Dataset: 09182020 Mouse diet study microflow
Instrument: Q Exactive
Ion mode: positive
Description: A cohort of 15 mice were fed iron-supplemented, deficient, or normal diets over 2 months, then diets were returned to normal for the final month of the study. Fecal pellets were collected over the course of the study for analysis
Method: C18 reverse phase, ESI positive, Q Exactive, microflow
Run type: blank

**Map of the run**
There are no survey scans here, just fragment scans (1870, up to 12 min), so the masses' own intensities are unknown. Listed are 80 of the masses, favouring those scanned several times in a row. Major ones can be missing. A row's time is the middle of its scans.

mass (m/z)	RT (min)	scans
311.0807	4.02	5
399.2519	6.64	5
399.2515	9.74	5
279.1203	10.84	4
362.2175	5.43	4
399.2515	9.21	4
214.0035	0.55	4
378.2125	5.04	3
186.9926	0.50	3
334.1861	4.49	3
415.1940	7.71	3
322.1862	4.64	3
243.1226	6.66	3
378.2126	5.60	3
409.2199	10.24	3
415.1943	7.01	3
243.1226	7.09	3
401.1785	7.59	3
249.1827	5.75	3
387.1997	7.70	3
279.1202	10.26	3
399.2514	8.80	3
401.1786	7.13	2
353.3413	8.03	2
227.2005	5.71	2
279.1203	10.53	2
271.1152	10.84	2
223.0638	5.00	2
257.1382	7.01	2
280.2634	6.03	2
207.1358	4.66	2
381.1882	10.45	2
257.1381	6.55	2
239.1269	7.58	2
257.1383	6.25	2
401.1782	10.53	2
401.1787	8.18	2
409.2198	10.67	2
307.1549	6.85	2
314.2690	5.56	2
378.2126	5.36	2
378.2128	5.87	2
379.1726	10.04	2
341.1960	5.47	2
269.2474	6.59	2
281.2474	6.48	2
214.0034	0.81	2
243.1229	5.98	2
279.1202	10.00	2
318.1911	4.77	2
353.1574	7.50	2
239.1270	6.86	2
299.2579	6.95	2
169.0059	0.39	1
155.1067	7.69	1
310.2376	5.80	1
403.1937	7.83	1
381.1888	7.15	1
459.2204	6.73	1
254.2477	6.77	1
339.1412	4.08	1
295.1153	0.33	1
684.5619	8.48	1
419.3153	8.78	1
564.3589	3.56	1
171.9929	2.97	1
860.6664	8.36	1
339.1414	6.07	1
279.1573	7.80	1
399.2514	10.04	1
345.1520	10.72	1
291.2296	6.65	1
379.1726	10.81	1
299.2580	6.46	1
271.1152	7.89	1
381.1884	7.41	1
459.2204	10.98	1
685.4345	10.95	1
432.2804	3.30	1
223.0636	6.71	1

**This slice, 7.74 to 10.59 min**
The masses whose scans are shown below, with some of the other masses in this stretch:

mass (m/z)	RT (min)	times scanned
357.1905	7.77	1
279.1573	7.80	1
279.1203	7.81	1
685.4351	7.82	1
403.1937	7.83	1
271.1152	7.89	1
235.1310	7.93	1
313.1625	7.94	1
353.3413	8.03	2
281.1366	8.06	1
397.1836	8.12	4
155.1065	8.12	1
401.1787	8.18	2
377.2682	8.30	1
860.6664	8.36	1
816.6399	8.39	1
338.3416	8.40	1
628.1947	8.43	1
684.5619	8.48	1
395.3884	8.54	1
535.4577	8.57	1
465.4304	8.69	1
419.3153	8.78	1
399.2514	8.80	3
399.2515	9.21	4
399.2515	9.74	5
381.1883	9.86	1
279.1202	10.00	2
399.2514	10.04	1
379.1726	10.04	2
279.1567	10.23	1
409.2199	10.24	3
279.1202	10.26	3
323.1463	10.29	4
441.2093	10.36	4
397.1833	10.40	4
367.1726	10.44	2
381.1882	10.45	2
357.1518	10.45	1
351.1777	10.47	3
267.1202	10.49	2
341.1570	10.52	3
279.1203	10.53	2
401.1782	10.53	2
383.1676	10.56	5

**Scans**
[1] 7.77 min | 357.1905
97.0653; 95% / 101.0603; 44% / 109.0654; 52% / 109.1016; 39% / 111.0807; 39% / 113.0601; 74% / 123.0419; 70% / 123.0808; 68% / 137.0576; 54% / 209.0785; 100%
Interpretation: Low-mass fragments fit 113.0601 C6H9O2+, 111.0807 C7H11O+, 109.1016 C8H13+, 109.0654 C7H9O+, 101.0603 C5H9O2+, 97.0653 C6H9O+.

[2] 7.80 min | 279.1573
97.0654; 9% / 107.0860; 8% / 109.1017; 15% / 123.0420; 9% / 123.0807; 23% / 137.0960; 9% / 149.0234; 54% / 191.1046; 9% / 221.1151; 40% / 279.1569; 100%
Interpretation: Low-mass fragments fit 109.1017 C8H13+, 107.0860 C8H11+, 97.0654 C6H9O+.

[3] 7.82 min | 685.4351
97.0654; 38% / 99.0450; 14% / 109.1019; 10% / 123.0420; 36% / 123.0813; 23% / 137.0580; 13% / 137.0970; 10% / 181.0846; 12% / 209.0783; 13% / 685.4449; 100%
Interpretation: Low-mass fragments fit 109.1019 C8H13+, 97.0654 C6H9O+.

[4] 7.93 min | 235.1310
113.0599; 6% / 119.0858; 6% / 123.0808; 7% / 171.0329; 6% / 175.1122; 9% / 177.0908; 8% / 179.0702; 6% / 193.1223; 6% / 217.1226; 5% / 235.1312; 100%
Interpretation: Best ion formula, uncertain: C12H20NaO3+. The call may need more than this one scan.
Assigned peaks: 235.1312: C12H20NaO3+ (precursor); 193.1223: C12H17O2+; 175.1122: C12H15O+; 119.0858: C9H11+; 113.0599: C6H9O2+

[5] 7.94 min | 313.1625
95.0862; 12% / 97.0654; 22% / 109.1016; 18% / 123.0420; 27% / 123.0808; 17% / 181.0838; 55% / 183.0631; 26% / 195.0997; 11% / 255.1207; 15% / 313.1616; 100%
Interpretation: Ion C14H26NaO6+, likely [M+Na]+ of C14H26O6; structure open.
Assigned peaks: 313.1616: C14H26NaO6+ (precursor); 255.1207: C11H20NaO5+ loss of C3H6O; 195.0997: C9H16NaO3+; 183.0631: C7H12NaO4+; 181.0838: C8H14NaO3+; 109.1016: C8H13+; 97.0654: C6H9O+; 95.0862: C7H11+

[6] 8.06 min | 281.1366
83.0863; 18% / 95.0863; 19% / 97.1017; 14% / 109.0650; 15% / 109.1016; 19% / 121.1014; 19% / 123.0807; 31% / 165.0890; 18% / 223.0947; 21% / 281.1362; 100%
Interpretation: Ranked ion formulas (unconfirmed): C13H22NaO5+ 0.12. Low-mass fragments fit 109.1016 C8H13+, 109.0650 C7H9O+, 97.1017 C7H13+, 95.0863 C7H11+.

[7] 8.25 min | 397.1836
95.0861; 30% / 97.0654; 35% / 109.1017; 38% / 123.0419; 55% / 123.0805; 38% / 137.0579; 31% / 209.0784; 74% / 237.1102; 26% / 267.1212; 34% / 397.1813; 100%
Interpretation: Ranked ion formulas (unconfirmed): C18H30NaO8+ 0.14. Low-mass fragments fit 109.1017 C8H13+, 97.0654 C6H9O+, 95.0861 C7H11+.

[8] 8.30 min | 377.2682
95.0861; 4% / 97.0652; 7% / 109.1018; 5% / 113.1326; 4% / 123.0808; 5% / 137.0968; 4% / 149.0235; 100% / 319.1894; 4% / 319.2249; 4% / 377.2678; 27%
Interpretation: Best ion formula, uncertain: C23H37O4+.
Assigned peaks: 377.2678: C23H37O4+ (precursor); 149.0235: C8H5O3+; 109.1018: C8H13+; 97.0652: C6H9O+; 95.0861: C7H11+

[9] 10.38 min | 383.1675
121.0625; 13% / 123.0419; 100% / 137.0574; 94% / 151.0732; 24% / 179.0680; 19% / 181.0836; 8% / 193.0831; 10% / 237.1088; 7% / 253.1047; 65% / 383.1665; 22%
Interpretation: Ion C17H28NaO8+, likely [M+Na]+ of C17H28O8; structure open.
Assigned peaks: 383.1665: C17H28NaO8+ (precursor); 253.1047: C11H18NaO5+; 193.0831: C9H14NaO3+; 181.0836: C8H14NaO3+; 179.0680: C8H12NaO3+; 151.0732: C7H12NaO2+; 121.0625: C6H10NaO+

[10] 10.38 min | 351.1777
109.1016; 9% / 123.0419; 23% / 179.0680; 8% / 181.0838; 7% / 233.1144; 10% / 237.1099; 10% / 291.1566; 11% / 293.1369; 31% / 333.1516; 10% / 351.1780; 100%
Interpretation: Ion C17H28NaO6+, likely [M+Na]+ of C17H28O6; structure open. This scan alone may not settle the call.
Assigned peaks: 351.1780: C17H28NaO6+ (precursor); 293.1369: C14H22NaO5+ loss of C3H6O; 291.1566: C15H24NaO4+ loss of C2H4O2; 237.1099: C11H18NaO4+; 233.1144: C12H18NaO3+; 181.0838: C8H14NaO3+; 179.0680: C8H12NaO3+; 109.1016: C8H13+

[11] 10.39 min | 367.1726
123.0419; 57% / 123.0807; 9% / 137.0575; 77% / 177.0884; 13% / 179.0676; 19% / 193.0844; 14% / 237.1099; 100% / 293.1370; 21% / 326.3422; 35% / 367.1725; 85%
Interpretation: Ion C17H28NaO7+, likely [M+Na]+ of C17H28O7; structure open.
Assigned peaks: 367.1725: C17H28NaO7+ (precursor); 293.1370: C14H22NaO5+ loss of C3H6O2; 237.1099: C11H18NaO4+; 193.0844: C9H14NaO3+; 179.0676: C8H12NaO3+; 177.0884: C9H14NaO2+

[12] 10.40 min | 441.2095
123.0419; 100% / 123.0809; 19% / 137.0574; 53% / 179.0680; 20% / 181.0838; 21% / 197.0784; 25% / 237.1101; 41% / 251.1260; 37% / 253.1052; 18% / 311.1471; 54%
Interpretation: Ranked ion formulas (unconfirmed): C20H34NaO9+ 0.33.

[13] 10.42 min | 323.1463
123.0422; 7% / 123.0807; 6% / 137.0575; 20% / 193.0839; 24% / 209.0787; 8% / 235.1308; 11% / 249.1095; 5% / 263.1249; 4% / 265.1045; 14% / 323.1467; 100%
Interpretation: Ion C15H24NaO6+, likely [M+Na]+ of C15H24O6; structure open.
Assigned peaks: 323.1467: C15H24NaO6+ (precursor); 265.1045: C12H18NaO5+ loss of C3H6O; 263.1249: C13H20NaO4+ loss of C2H4O2; 249.1095: C12H18NaO4+ loss of C3H6O2; 235.1308: C12H20NaO3+ loss of C3H4O3; 209.0787: C9H14NaO4+; 193.0839: C9H14NaO3+

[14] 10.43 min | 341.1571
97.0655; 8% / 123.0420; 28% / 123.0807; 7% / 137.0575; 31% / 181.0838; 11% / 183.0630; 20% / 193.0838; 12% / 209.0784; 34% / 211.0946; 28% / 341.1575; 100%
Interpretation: Ion C15H26NaO7+, likely [M+Na]+ of C15H26O7; structure open.
Assigned peaks: 341.1575: C15H26NaO7+ (precursor); 211.0946: C9H16NaO4+; 209.0784: C9H14NaO4+; 193.0838: C9H14NaO3+; 183.0630: C7H12NaO4+; 181.0838: C8H14NaO3+; 97.0655: C6H9O+

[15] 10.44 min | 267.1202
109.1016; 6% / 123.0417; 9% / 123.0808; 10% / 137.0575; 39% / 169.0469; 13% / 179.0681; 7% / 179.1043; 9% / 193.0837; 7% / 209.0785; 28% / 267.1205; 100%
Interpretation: Best ion formula, uncertain: C12H20NaO5+.
Assigned peaks: 267.1205: C12H20NaO5+ (precursor); 209.0785: C9H14NaO4+ loss of C3H6O; 193.0837: C9H14NaO3+ loss of C3H6O2; 179.0681: C8H12NaO3+ loss of C4H8O2; 169.0469: C6H10NaO4+ loss of C6H10O; 109.1016: C8H13+

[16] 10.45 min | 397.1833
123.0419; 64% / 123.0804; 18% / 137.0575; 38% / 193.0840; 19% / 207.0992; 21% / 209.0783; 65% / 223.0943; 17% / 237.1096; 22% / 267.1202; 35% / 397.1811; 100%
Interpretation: Ranked ion formulas (unconfirmed): C18H30NaO8+ 0.32.

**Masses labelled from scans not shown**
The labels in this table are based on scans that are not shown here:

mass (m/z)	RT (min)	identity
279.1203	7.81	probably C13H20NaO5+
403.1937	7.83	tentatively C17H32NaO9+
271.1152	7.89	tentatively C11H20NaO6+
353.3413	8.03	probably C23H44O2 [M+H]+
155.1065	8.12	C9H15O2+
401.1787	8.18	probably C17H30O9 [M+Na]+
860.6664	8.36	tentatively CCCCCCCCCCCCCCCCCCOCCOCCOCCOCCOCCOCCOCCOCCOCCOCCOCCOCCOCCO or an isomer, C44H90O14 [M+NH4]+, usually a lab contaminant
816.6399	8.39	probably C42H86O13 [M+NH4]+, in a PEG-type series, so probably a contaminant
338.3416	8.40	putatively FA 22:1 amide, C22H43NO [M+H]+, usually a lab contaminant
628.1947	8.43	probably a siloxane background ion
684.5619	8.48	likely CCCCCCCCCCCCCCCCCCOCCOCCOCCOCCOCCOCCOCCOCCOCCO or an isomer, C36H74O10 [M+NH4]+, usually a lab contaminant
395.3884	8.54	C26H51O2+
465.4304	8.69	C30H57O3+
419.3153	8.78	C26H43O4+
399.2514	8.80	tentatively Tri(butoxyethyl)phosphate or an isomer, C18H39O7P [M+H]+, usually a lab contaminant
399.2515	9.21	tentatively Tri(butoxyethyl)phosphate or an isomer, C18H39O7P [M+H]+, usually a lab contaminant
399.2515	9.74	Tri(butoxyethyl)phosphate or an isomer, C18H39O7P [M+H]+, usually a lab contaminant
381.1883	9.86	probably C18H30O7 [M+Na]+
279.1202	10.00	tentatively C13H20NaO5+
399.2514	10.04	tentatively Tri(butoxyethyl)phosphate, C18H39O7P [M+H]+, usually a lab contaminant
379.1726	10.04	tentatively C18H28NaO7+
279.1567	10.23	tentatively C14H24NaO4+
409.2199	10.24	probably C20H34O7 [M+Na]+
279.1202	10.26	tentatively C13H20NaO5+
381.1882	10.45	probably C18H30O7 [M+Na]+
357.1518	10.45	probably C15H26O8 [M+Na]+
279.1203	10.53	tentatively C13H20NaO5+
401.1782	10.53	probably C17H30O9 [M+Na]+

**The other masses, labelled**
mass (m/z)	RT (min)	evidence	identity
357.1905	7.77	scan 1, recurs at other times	unassigned (perhaps background, or a peak's tail)
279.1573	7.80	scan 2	unassigned
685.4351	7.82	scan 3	unassigned
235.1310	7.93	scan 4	tentatively C12H20NaO3+
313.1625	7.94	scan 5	probably C14H26O6 [M+Na]+
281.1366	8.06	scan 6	unassigned
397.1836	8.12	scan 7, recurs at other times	unassigned (perhaps background, or a peak's tail)
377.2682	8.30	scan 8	tentatively C23H37O4+
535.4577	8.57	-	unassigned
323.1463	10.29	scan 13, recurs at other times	probably C15H24O6 [M+Na]+ (perhaps background, or a peak's tail)
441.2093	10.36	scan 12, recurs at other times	unassigned (perhaps background, or a peak's tail)
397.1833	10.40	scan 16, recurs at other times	unassigned (perhaps background, or a peak's tail)
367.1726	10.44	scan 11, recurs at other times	probably C17H28O7 [M+Na]+ (perhaps background, or a peak's tail)
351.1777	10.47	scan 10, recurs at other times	probably C17H28O6 [M+Na]+ (perhaps background, or a peak's tail)
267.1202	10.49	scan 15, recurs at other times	tentatively C12H20NaO5+ (perhaps background, or a peak's tail)
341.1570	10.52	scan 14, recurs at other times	probably C15H26O7 [M+Na]+ (perhaps background, or a peak's tail)
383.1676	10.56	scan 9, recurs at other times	probably C17H28O8 [M+Na]+ (perhaps background, or a peak's tail)